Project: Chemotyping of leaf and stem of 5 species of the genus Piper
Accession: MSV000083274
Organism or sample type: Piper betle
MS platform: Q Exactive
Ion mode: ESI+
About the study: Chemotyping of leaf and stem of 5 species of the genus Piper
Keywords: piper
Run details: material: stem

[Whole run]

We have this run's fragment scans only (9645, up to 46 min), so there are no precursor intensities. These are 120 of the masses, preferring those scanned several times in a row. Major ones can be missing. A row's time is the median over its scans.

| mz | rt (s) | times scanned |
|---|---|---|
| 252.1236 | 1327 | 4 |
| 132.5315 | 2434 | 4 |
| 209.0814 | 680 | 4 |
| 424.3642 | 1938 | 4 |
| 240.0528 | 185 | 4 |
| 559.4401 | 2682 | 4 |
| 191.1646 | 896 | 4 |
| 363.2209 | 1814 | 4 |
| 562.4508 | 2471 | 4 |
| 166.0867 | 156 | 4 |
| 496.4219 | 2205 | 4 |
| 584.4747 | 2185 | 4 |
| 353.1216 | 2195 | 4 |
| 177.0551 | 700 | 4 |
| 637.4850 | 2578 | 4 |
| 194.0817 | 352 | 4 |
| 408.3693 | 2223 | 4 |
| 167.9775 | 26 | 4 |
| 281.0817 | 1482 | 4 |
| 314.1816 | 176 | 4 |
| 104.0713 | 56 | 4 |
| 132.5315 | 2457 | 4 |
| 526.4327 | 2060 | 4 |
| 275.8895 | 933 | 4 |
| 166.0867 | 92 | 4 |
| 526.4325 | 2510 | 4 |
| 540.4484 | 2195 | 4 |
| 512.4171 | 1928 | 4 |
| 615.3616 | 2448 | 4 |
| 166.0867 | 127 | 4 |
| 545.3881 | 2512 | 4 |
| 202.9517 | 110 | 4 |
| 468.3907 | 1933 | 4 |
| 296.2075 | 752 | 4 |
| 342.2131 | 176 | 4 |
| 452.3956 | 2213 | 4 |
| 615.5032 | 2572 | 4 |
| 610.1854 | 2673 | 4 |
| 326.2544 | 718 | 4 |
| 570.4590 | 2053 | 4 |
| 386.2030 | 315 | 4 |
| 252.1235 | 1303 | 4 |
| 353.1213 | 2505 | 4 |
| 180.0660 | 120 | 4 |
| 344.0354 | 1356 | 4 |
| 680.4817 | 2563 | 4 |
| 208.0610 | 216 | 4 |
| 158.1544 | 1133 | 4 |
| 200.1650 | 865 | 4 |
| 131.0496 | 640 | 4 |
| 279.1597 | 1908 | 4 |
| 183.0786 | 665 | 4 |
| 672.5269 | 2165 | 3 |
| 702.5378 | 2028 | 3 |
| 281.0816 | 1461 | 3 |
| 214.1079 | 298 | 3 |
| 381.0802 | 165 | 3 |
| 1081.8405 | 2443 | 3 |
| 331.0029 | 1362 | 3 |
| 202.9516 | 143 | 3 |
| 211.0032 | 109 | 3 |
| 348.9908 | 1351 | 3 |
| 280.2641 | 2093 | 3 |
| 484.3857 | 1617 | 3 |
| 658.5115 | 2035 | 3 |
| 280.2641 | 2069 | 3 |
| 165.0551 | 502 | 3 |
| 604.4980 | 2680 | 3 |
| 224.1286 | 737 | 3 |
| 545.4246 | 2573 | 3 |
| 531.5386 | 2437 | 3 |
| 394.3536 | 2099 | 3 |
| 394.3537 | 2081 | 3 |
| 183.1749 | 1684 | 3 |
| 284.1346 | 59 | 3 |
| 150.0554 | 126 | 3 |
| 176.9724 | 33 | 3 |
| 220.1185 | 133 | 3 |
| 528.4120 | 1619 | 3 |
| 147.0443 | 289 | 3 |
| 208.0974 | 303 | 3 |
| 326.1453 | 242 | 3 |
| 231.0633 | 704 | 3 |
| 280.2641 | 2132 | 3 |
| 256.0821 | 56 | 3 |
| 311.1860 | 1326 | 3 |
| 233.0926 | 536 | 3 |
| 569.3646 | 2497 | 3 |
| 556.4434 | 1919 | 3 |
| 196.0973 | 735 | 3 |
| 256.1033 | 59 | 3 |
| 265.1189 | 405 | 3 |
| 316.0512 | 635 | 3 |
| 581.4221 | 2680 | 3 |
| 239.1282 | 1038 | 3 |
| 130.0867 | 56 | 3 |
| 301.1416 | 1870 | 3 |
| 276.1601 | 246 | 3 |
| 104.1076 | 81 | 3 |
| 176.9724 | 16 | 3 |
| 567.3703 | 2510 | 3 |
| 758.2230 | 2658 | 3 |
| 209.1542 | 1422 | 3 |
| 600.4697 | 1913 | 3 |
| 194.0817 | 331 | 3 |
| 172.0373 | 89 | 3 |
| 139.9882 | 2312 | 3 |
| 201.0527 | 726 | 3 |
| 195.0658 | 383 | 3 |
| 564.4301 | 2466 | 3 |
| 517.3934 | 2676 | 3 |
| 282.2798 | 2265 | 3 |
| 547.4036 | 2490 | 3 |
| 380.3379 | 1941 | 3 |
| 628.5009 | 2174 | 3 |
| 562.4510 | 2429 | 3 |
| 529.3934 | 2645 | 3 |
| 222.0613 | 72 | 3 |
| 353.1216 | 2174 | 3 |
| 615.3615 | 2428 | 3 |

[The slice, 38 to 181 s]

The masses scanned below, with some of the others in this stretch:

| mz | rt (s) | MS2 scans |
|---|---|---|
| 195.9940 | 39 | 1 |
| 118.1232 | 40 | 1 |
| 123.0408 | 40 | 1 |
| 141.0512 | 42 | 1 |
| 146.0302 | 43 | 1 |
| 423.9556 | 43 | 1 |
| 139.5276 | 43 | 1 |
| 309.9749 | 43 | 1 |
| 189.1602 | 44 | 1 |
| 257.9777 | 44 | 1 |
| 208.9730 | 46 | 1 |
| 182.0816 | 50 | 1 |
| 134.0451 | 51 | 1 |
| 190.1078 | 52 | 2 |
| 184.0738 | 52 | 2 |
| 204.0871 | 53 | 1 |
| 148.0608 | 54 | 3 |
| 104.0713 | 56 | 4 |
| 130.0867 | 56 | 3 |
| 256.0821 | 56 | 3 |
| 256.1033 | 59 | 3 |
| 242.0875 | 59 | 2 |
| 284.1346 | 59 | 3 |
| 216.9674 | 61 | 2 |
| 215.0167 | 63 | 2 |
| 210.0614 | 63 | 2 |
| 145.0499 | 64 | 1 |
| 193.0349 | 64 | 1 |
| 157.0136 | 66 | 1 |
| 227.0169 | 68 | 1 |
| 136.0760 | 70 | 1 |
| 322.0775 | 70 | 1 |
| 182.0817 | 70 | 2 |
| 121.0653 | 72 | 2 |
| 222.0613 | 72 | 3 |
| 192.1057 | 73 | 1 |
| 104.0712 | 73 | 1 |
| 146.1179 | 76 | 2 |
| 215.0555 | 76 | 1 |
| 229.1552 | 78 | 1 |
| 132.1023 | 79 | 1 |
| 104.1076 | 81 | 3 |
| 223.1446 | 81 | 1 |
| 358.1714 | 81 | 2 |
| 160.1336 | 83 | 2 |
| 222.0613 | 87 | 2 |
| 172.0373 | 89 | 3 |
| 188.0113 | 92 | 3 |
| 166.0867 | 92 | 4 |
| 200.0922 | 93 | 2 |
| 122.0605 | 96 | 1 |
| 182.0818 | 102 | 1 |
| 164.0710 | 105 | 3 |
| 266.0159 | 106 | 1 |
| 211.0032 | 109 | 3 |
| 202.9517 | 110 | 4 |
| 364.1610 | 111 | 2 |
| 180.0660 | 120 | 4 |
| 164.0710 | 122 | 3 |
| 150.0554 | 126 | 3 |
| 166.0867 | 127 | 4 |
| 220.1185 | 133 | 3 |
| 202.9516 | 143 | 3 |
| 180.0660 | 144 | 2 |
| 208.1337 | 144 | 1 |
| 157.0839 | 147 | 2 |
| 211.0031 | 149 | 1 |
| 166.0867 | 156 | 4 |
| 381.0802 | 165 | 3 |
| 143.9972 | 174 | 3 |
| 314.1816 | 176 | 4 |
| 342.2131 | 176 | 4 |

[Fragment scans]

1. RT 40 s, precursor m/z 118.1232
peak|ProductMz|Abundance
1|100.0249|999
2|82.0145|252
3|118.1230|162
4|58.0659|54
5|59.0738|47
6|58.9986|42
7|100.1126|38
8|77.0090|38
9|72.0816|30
Composition C6H16NO+; not identified further.

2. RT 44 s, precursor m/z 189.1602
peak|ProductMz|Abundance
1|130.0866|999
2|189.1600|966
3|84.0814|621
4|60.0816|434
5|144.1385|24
Composition C9H21N2O2+; not identified further. (p = 1.00). Likely class: Carboxylic acids and derivatives.
Peak formulas, by exact mass: 60.0816 = C3H10N+ (loss of C6H11NO2); 84.0814 = C5H10N+ (loss of C4H11NO2); 130.0866 = C6H12NO2+ (loss of C3H9N); 189.1600 = C9H21N2O2+ (precursor)

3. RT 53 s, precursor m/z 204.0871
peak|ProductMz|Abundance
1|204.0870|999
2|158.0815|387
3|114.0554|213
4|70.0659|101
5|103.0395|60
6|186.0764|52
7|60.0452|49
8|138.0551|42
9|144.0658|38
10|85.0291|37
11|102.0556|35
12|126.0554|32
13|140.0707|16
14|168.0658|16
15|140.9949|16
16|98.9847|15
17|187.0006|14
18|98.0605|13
Composition C8H14NO5+; not identified further. (p = 1.00). Likely class: Carboxylic acids and derivatives.
Peak formulas, by exact mass: 60.0452 = C2H6NO+ (loss of C6H8O4); 70.0659 = C4H8N+ (loss of C4H6O5); 85.0291 = C4H5O2+ (loss of C4H9NO3); 102.0556 = C4H8NO2+ (loss of C4H6O3); 103.0395 = C4H7O3+ (loss of C4H7NO2); 114.0554 = C5H8NO2+ (loss of C3H6O3); 126.0554 = C6H8NO2+ (loss of C2H6O3); 138.0551 = C7H8NO2+; 140.0707 = C7H10NO2+ (loss of CH2O2 + H2O); 144.0658 = C6H10NO3+ (loss of C2H4O2); 158.0815 = C7H12NO3+ (loss of CH2O2); 168.0658 = C8H10NO3+ (loss of 2 H2O); 186.0764 = C8H12NO4+ (loss of H2O); 204.0870 = C8H14NO5+ (precursor)

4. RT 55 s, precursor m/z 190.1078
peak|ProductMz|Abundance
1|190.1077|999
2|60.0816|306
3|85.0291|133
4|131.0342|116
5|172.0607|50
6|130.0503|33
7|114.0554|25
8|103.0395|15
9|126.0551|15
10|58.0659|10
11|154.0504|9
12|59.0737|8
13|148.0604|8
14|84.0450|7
Composition C8H16NO4+; not identified further. (p = 1.00).
Peak formulas, by exact mass: 60.0816 = C3H10N+ (loss of C5H6O4); 85.0291 = C4H5O2+ (loss of C4H11NO2); 103.0395 = C4H7O3+ (loss of C4H9NO); 114.0554 = C5H8NO2+ (loss of C3H8O2); 126.0551 = C6H8NO2+; 130.0503 = C5H8NO3+ (loss of C3H8O); 131.0342 = C5H7O4+ (loss of C3H9N); 190.1077 = C8H16NO4+ (precursor)

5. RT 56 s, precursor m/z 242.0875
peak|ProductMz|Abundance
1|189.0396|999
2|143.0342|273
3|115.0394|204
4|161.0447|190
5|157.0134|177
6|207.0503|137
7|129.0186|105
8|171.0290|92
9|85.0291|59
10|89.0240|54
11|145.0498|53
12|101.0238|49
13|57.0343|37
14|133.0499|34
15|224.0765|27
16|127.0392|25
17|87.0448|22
Ion C7H16NO8+, likely [M+NH4]+ of C7H12O8; structure open. (p = 1.00).
Candidates for C7H12O8 [M+NH4]+, with the chance of each: 2,3,5-trihydroxy-4-methoxyhexanedioic acid, COC(C(O)C(=O)O)C(O)C(O)C(=O)O 7%; 3,4,5,6-tetrahydroxy-4-methoxyoxane-2-carboxylic acid, COC1(O)C(O)C(O)OC(C(=O)O)C1O 4%; 3,4,5,6-tetrahydroxy-3-methoxyoxane-2-carboxylic acid, COC1(O)C(C(=O)O)OC(O)C(O)C1O 4%; 2,3,4-trihydroxy-5-methoxyhexanedioic acid, COC(C(=O)O)C(O)C(O)C(O)C(=O)O (in silico) 3%; not listed 82%
Peak formulas, by exact mass: 85.0291 = C4H5O2+; 89.0240 = C3H5O3+ (loss of C4H11NO5); 101.0238 = C4H5O3+; 115.0394 = C5H7O3+; 129.0186 = C5H5O4+; 143.0342 = C6H7O4+; 145.0498 = C6H9O4+; 157.0134 = C6H5O5+; 161.0447 = C6H9O5+; 171.0290 = C7H7O5+; 189.0396 = C7H9O6+ (loss of 2 H2O + NH3); 207.0503 = C7H11O7+ (loss of H2O + NH3)

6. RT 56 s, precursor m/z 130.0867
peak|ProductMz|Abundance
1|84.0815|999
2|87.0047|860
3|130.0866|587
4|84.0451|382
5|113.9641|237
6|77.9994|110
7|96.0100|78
Ion C6H12NO2+, likely [M+H]+ of C6H11NO2; structure open. (p = 0.91).
Candidates for C6H11NO2 [M+H]+, with the chance of each: Pipecolic acid, O=C(O)C1CCCCN1 32%; N-Methyl-L-proline, CN1CCCC1C(=O)O 4%; 4-Methyl-2-pyroolidine carboxylic acid, CC1CNC(C(=O)O)C1 4%; not listed 60%
Peak formulas, by exact mass: 84.0451 = C4H6NO+ (loss of C2H6O); 84.0815 = C5H10N+ (loss of CH2O2); 130.0866 = C6H12NO2+ (precursor)

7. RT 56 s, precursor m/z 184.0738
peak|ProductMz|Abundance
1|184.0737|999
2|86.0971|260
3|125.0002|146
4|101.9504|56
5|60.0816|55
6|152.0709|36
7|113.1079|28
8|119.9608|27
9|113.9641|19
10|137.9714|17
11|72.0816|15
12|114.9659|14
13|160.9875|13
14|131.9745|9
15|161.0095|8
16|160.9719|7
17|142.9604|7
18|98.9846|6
Composition C5H15NO4P+; not identified further. (p = 0.99).
Peak formulas, by exact mass: 60.0816 = C3H10N+ (loss of C2H5O4P); 72.0816 = C4H10N+ (loss of CH5O4P); 86.0971 = C5H12N+ (loss of H3PO4); 125.0002 = C2H6O4P+ (loss of C3H9N); 184.0737 = C5H15NO4P+ (precursor)

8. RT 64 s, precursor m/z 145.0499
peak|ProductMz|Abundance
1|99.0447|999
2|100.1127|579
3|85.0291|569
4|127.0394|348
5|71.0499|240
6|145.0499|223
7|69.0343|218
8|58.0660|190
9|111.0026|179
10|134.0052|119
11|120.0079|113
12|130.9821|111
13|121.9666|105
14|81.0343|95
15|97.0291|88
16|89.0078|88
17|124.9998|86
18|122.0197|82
Composition C6H9O4+; not identified further. This ion alone may not settle the call. (p = 0.98).
Peak formulas, by exact mass: 69.0343 = C4H5O+ (loss of C2H4O3); 71.0499 = C4H7O+ (loss of C2H2O3); 81.0343 = C5H5O+ (loss of CH2O2 + H2O); 85.0291 = C4H5O2+ (loss of C2H4O2); 97.0291 = C5H5O2+ (loss of CH4O2); 99.0447 = C5H7O2+ (loss of CH2O2); 127.0394 = C6H7O3+ (loss of H2O); 145.0499 = C6H9O4+ (precursor)

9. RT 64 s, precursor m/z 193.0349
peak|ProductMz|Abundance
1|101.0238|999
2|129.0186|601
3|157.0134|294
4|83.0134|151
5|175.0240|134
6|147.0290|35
Ion C6H9O7+, likely [M+H]+ of C6H8O7; structure open. (p = 0.98). Likely class: Carboxylic acids and derivatives.
Candidates for C6H8O7 [M+H]+, with the chance of each: 3-hydroxypropane-1,1,3-tricarboxylic acid, O=C(O)C(O)CC(C(=O)O)C(=O)O 12%; Isocitric acid, O=C(O)CC(C(=O)O)C(O)C(=O)O 12%; 2-(formyloxymethyl)-3-hydroxybutanedioic acid, O=COCC(C(=O)O)C(O)C(=O)O 7%; Citric acid, O=C(O)CC(O)(CC(=O)O)C(=O)O 7%; 5-dehydro-4-deoxy-glucaric acid, O=C(O)C(=O)CC(O)C(O)C(=O)O 6%; not listed 56%
Peak formulas, by exact mass: 83.0134 = C4H3O2+ (loss of C2H6O5); 101.0238 = C4H5O3+ (loss of C2H4O4); 129.0186 = C5H5O4+ (loss of CH2O2 + H2O); 157.0134 = C6H5O5+ (loss of 2 H2O); 175.0240 = C6H7O6+ (loss of H2O)

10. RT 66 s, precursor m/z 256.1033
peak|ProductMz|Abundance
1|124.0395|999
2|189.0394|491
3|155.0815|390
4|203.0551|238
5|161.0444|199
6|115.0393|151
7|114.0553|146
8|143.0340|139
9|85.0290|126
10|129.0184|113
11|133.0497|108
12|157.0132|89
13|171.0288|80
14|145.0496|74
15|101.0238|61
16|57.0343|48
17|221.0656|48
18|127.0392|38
Composition C8H18NO8+; not identified further. (p = 1.00).
Peak formulas, by exact mass: 57.0343 = C3H5O+ (loss of C5H13NO7); 85.0290 = C4H5O2+; 101.0238 = C4H5O3+; 115.0393 = C5H7O3+; 129.0184 = C5H5O4+; 133.0497 = C5H9O4+ (loss of C3H9NO4); 143.0340 = C6H7O4+; 145.0496 = C6H9O4+; 157.0132 = C6H5O5+; 161.0444 = C6H9O5+; 171.0288 = C7H7O5+; 189.0394 = C7H9O6+; 203.0551 = C8H11O6+ (loss of 2 H2O + NH3); 221.0656 = C8H13O7+ (loss of H2O + NH3)

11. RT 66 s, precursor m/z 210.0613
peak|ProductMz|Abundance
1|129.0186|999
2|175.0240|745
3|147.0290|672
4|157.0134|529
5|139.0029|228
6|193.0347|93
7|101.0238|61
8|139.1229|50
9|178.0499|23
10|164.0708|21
Appears at about the same time as scan 9, and the two masses fit one molecule, C6H8O7, as [M+H]+ there and [M+NH4]+ here. Level 2: Citric acid | C6H8O7 | [M+NH4]+ | O=C(O)CC(O)(CC(=O)O)C(=O)O. Compound class: Organic acids and derivatives > Carboxylic acids and derivatives.
Peak formulas, by exact mass: 129.0186 = C5H5O4+; 147.0290 = C5H7O5+ (loss of CH5NO2); 157.0134 = C6H5O5+ (loss of 2 H2O + NH3); 175.0240 = C6H7O6+ (loss of H2O + NH3); 193.0347 = C6H9O7+ (loss of NH3)

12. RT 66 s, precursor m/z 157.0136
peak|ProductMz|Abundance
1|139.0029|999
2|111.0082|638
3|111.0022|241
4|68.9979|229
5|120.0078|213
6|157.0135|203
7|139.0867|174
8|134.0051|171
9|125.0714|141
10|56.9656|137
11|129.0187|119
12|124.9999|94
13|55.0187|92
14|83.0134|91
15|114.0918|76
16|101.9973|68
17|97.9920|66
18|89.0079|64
Composition C6H5O5+; not identified further. Possibly formed in the source. (p = 1.00).
Peak formulas, by exact mass: 55.0187 = C3H3O+ (loss of C3H2O4); 68.9979 = C3HO2+ (loss of C3H4O3); 83.0134 = C4H3O2+ (loss of C2H2O3); 111.0082 = C5H3O3+ (loss of CH2O2); 129.0187 = C5H5O4+ (loss of CO); 157.0135 = C6H5O5+ (precursor)

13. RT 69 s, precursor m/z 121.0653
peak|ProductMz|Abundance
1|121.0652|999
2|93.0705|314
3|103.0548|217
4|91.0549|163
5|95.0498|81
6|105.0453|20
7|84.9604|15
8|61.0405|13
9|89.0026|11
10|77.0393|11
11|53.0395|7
Composition C8H9O+; not identified further. (p = 1.00).
Peak formulas, by exact mass: 91.0549 = C7H7+ (loss of CH2O); 93.0705 = C7H9+ (loss of CO); 95.0498 = C6H7O+ (loss of C2H2); 103.0548 = C8H7+ (loss of H2O); 121.0652 = C8H9O+ (precursor)

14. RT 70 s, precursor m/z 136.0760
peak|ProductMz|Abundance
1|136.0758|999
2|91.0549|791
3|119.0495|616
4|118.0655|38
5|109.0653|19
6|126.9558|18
Composition C8H10NO+; not identified further. Possibly formed in the source. (p = 1.00).
Peak formulas, by exact mass: 91.0549 = C7H7+ (loss of CH3NO); 118.0655 = C8H8N+ (loss of H2O); 119.0495 = C8H7O+ (loss of NH3); 136.0758 = C8H10NO+ (precursor)

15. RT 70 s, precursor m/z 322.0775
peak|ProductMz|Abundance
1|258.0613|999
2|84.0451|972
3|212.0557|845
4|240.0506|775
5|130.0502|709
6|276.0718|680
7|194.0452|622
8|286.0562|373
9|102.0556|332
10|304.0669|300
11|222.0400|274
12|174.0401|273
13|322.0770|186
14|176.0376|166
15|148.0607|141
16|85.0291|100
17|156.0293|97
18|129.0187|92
Ion C11H16NO10+, likely [M+H]+ of C11H15NO10; structure open. (p = 0.96). Likely class: Carboxylic acids and derivatives.
Peak formulas, by exact mass: 84.0451 = C4H6NO+; 85.0291 = C4H5O2+; 102.0556 = C4H8NO2+; 129.0187 = C5H5O4+ (loss of C6H11NO6); 130.0502 = C5H8NO3+ (loss of C6H8O7); 148.0607 = C5H10NO4+ (loss of C6H6O6); 156.0293 = C6H6NO4+ (loss of C5H10O6); 174.0401 = C6H8NO5+ (loss of C5H8O5); 194.0452 = C9H8NO4+; 212.0557 = C9H10NO5+ (loss of C2H6O5); 222.0400 = C10H8NO5+; 240.0506 = C10H10NO6+; 258.0613 = C10H12NO7+ (loss of CH2O2 + H2O); 276.0718 = C10H14NO8+ (loss of CH2O2); 286.0562 = C11H12NO8+ (loss of 2 H2O); 304.0669 = C11H14NO9+ (loss of H2O); 322.0770 = C11H16NO10+ (precursor)

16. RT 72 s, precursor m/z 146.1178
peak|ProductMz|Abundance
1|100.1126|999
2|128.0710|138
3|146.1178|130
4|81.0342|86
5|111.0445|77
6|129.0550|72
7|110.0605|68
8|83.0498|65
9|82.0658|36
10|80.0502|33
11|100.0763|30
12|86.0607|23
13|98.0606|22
Composition C7H16NO2+; not identified further. (p = 1.00). Likely class: Carboxylic acids and derivatives.
Peak formulas, by exact mass: 83.0498 = C5H7O+; 100.1126 = C6H14N+ (loss of CH2O2); 146.1178 = C7H16NO2+ (precursor)

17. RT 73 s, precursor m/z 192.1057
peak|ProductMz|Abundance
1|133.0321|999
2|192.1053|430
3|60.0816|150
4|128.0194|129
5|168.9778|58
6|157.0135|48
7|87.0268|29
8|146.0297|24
Composition C8H18NO2S+; not identified further. (p = 1.00).
Peak formulas, by exact mass: 60.0816 = C3H10N+ (loss of C5H8O2S); 133.0321 = C5H9O2S+ (loss of C3H9N); 192.1053 = C8H18NO2S+ (precursor)

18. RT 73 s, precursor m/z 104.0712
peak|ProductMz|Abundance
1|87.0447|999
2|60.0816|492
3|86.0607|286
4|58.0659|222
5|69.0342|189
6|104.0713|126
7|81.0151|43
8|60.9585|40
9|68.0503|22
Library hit: gamma-Aminobutyric acid; C4H9NO2; [M+H]+; NCCCC(=O)O. Compound class: Carboxylic acids and derivatives.
Peak formulas, by exact mass: 60.0816 = C3H10N+ (loss of CO2); 68.0503 = C4H6N+ (loss of 2 H2O); 69.0342 = C4H5O+ (loss of H2O + NH3); 86.0607 = C4H8NO+ (loss of H2O); 87.0447 = C4H7O2+ (loss of NH3); 104.0713 = C4H10NO2+ (precursor)

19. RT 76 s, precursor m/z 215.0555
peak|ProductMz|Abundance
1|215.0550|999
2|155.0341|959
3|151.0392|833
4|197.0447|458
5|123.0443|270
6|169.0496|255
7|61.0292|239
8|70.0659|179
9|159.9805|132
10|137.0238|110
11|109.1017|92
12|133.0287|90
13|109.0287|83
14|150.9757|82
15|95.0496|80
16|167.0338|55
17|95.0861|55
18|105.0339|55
Precursor loses H2O to 197.0447, CH2O2 to 169.0496, C2H4O2 to 155.0341, CH2O2 + H2O to 151.0392. Fragments with one fitting formula: 169.0496 C8H9O4+, 155.0341 C7H7O4+, 123.0443 C7H7O2+, 109.0287 C6H5O2+, 95.0496 C6H7O+.

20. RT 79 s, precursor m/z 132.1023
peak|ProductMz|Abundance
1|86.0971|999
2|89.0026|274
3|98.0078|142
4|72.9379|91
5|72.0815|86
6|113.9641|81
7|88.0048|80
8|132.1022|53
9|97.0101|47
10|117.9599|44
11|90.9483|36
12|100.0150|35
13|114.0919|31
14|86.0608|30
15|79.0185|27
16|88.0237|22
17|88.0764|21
Ion C6H14NO2+, likely [M+H]+ of C6H13NO2; structure open. (p = 0.96). Likely class: Carboxylic acids and derivatives.
Candidates for C6H13NO2 [M+H]+, with the chance of each: Leucine, CC(C)CC(N)C(=O)O 13%; Isoleucine, CCC(C)C(N)C(=O)O 6%; Norleucine, CCCCC(N)C(=O)O 4%; not listed 77%
Peak formulas, by exact mass: 72.0815 = C4H10N+ (loss of C2H4O2); 86.0971 = C5H12N+ (loss of CH2O2); 132.1022 = C6H14NO2+ (precursor)

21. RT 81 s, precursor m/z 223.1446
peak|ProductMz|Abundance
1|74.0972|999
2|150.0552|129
Composition C12H19N2O2+; not identified further. (p = 0.96).
Peak formulas, by exact mass: 74.0972 = C4H12N+ (loss of C8H7NO2); 150.0552 = C8H8NO2+ (loss of C4H11N)

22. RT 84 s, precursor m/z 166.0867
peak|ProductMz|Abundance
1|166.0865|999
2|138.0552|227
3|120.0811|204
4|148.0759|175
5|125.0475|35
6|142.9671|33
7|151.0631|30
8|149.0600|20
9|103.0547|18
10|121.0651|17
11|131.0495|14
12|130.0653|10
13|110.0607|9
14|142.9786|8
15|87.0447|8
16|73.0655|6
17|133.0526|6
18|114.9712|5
Ion C9H12NO2+, likely [M+H]+ of C9H11NO2; structure open. (p = 0.75).
Peak formulas, by exact mass: 103.0547 = C8H7+ (loss of CH5NO2); 110.0607 = C6H8NO+ (loss of C3H4O); 120.0811 = C8H10N+ (loss of CH2O2); 121.0651 = C8H9O+ (loss of CH3NO); 125.0475 = C6H7NO2+•; 130.0653 = C9H8N+ (loss of 2 H2O); 131.0495 = C9H7O+ (loss of H2O + NH3); 138.0552 = C7H8NO2+ (loss of C2H4); 148.0759 = C9H10NO+ (loss of H2O); 149.0600 = C9H9O2+ (loss of NH3); 151.0631 = C8H9NO2+•; 166.0865 = C9H12NO2+ (precursor)

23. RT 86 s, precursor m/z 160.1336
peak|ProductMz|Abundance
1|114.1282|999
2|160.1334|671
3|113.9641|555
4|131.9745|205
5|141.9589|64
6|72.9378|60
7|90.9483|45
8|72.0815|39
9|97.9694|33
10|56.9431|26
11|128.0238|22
Composition C8H18NO2+; not identified further. (p = 1.00). Likely class: Carboxylic acids and derivatives.
Peak formulas, by exact mass: 114.1282 = C7H16N+ (loss of CH2O2); 160.1334 = C8H18NO2+ (precursor)

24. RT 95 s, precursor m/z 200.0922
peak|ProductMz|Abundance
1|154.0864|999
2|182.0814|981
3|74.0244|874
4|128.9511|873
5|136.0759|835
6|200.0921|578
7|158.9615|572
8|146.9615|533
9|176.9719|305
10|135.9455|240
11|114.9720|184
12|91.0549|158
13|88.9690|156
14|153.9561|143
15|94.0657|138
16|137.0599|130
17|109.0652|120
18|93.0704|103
Composition C9H14NO4+; not identified further. (p = 0.99). Likely class: Carboxylic acids and derivatives.
Peak formulas, by exact mass: 74.0244 = C2H4NO2+ (loss of C7H10O2); 91.0549 = C7H7+ (loss of C2H7NO4); 93.0704 = C7H9+ (loss of C2H5NO4); 94.0657 = C6H8N+ (loss of C3H6O4); 109.0652 = C7H9O+ (loss of C2H5NO3); 136.0759 = C8H10NO+ (loss of CH2O2 + H2O); 137.0599 = C8H9O2+ (loss of CH5NO2); 154.0864 = C8H12NO2+ (loss of CH2O2); 182.0814 = C9H12NO3+ (loss of H2O); 200.0921 = C9H14NO4+ (precursor)

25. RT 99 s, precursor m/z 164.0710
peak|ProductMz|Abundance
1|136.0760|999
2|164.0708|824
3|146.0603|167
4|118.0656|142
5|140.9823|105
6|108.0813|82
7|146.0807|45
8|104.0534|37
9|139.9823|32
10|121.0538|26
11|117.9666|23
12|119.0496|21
Composition C9H10NO2+; not identified further. (p = 1.00).
Peak formulas, by exact mass: 108.0813 = C7H10N+ (loss of C2O2); 118.0656 = C8H8N+ (loss of CH2O2); 136.0760 = C8H10NO+ (loss of CO); 146.0603 = C9H8NO+ (loss of H2O); 164.0708 = C9H10NO2+ (precursor)

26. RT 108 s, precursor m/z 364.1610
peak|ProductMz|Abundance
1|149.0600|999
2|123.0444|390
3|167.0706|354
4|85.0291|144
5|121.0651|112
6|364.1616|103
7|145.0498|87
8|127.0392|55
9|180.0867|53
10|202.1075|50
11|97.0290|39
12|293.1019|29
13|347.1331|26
Ion C15H26NO9+, likely [M+NH4]+ of C15H22O9; structure open. (p = 0.99).
Peak formulas, by exact mass: 85.0291 = C4H5O2+; 121.0651 = C8H9O+; 123.0444 = C7H7O2+; 127.0392 = C6H7O3+; 145.0498 = C6H9O4+; 149.0600 = C9H9O2+; 167.0706 = C9H11O3+ (loss of C6H15NO6); 180.0867 = C6H14NO5+ (loss of C9H12O4); 202.1075 = C9H16NO4+ (loss of C6H10O5); 364.1616 = C15H26NO9+ (precursor)

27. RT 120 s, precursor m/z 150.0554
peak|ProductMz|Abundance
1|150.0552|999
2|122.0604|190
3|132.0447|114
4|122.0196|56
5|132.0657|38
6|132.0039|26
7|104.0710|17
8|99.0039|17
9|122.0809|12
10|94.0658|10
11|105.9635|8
Composition C8H8NO2+; not identified further. (p = 1.00).
Candidates for C8H7NO2 [M+H]+, with the chance of each: 3H-indole-2,3-diol, OC1=Nc2ccccc2C1O 16%; 2-oxo-N-phenylacetamide, O=CC(=O)Nc1ccccc1 4%; not listed 80%
Peak formulas, by exact mass: 94.0658 = C6H8N+ (loss of C2O2); 122.0604 = C7H8NO+ (loss of CO); 132.0447 = C8H6NO+ (loss of H2O); 150.0552 = C8H8NO2+ (precursor)

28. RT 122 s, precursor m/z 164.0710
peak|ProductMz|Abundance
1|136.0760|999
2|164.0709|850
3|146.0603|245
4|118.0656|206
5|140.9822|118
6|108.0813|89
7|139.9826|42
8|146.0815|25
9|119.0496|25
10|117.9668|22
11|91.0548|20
Composition C9H10NO2+; not identified further. (p = 1.00).
Peak formulas, by exact mass: 108.0813 = C7H10N+ (loss of C2O2); 118.0656 = C8H8N+ (loss of CH2O2); 136.0760 = C8H10NO+ (loss of CO); 146.0603 = C9H8NO+ (loss of H2O); 164.0709 = C9H10NO2+ (precursor)

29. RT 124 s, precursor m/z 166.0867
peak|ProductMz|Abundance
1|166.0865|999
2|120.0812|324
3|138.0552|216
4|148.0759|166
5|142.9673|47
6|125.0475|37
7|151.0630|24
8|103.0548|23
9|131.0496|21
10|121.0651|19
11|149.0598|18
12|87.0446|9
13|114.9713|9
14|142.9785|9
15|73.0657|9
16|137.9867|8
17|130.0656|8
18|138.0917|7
Ion C9H12NO2+, likely [M+H]+ of C9H11NO2; structure open. (p = 0.75).
Peak formulas, by exact mass: 103.0548 = C8H7+ (loss of CH5NO2); 120.0812 = C8H10N+ (loss of CH2O2); 121.0651 = C8H9O+ (loss of CH3NO); 125.0475 = C6H7NO2+•; 131.0496 = C9H7O+ (loss of H2O + NH3); 138.0552 = C7H8NO2+ (loss of C2H4); 148.0759 = C9H10NO+ (loss of H2O); 149.0598 = C9H9O2+ (loss of NH3); 166.0865 = C9H12NO2+ (precursor)

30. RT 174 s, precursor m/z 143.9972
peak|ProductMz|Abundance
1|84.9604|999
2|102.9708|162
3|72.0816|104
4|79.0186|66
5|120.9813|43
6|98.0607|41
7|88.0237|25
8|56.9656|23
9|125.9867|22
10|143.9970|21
Probably not a sample metabolite as such: calcium adduct ion, CaC3H6NO3+. (p = 0.58)

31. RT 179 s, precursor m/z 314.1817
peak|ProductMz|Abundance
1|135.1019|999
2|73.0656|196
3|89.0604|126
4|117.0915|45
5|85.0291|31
Ion C12H28NO8+, likely [M+NH4]+ of C12H24O8; structure open. (p = 1.00). Likely class: Organooxygen compounds.
Candidates for C12H24O8 [M+NH4]+, with the chance of each: CCOCCOCCOC1OC(CO)C(O)C(O)C1O (in silico) 18%; not listed 82%
Peak formulas, by exact mass: 73.0656 = C4H9O+; 89.0604 = C4H9O2+; 117.0915 = C6H13O2+ (loss of C6H15NO6); 135.1019 = C6H15O3+ (loss of C6H13NO5)

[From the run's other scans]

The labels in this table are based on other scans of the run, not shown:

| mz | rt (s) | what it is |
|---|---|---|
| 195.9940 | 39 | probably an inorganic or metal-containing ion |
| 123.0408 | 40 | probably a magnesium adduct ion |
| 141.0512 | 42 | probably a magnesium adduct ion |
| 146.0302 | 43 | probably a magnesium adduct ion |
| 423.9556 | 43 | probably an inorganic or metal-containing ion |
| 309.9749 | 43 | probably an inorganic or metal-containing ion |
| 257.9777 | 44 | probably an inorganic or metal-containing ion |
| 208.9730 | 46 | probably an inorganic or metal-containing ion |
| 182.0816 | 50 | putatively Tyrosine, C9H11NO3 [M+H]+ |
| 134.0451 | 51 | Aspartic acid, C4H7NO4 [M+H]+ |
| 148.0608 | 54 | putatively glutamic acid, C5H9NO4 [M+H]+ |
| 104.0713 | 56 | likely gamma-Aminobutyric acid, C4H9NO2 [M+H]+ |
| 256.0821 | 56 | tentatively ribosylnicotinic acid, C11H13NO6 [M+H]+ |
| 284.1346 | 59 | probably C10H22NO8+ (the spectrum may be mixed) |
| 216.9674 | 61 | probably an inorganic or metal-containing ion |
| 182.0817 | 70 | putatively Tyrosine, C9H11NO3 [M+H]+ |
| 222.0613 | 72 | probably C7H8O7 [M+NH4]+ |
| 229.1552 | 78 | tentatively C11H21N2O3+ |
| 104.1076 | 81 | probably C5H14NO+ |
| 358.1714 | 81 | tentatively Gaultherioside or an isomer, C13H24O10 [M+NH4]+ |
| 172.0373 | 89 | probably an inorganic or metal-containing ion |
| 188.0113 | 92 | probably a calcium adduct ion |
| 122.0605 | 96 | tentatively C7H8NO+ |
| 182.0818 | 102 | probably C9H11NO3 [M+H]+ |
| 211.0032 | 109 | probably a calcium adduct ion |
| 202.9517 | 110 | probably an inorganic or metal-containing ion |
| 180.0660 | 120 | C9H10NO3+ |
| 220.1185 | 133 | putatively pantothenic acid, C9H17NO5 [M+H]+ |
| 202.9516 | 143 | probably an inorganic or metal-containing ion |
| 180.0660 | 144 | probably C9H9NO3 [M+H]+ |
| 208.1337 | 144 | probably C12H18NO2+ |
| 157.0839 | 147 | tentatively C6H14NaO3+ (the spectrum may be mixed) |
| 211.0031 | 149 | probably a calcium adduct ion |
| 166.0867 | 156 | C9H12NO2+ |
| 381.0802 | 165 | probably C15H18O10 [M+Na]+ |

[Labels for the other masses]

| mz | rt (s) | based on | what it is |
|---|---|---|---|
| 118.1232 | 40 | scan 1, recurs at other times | probably C6H16NO+ (perhaps background, or a peak's tail) |
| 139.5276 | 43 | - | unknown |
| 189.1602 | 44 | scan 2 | C9H21N2O2+ |
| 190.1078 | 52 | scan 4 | C8H16NO4+ |
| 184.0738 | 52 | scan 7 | C5H15NO4P+ |
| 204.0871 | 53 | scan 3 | C8H14NO5+ |
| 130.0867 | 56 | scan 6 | probably C6H11NO2 [M+H]+ |
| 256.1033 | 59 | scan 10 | C8H18NO8+ |
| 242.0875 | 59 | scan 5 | probably C7H12O8 [M+NH4]+ |
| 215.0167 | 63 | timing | probably [M+Na]+ of the molecule that gives 210.0614 (putatively Citric acid) |
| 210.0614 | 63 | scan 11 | putatively Citric acid, C6H8O7 [M+NH4]+ |
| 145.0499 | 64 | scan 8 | probably C6H9O4+ |
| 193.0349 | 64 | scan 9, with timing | probably [M+H]+ of the molecule that gives 210.0614 (putatively Citric acid) |
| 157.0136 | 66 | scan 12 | C6H5O5+ |
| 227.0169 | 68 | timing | probably [M+Na]+ of the molecule that gives 222.0613 (C7H8O7) |
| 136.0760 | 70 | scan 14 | C8H10NO+ |
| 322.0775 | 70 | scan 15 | probably C11H15NO10 [M+H]+ |
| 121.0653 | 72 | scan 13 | C8H9O+ |
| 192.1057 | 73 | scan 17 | C8H18NO2S+ |
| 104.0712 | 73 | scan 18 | putatively gamma-Aminobutyric acid, C4H9NO2 [M+H]+ |
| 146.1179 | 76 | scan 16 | C7H16NO2+ |
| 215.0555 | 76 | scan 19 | unknown |
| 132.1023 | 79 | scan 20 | probably C6H13NO2 [M+H]+ |
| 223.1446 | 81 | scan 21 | C12H19N2O2+ |
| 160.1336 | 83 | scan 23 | C8H18NO2+ |
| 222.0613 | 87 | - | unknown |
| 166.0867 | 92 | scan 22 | probably C9H11NO2 [M+H]+ |
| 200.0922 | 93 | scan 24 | C9H14NO4+ |
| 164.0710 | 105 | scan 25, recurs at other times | C9H10NO2+ (perhaps background, or a peak's tail) |
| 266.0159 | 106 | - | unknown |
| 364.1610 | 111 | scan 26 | probably C15H22O9 [M+NH4]+ |
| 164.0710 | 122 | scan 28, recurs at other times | C9H10NO2+ (perhaps background, or a peak's tail) |
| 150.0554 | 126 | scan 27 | C8H8NO2+ |
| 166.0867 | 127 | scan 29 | probably C9H11NO2 [M+H]+ |
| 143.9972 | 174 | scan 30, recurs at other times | probably a calcium adduct ion (perhaps background, or a peak's tail) |
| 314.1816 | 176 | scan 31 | probably C12H24O8 [M+NH4]+ |
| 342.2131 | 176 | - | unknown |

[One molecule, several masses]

- At 63 s, 3 masses probably come from one molecule, putatively Citric acid (C6H8O7): 210.0614 [M+NH4]+, 193.0349 [M+H]+ and 215.0167 [M+Na]+.
- At 72 s, 2 masses probably come from one molecule, C7H8O7: 222.0613 [M+NH4]+ and 227.0169 [M+Na]+.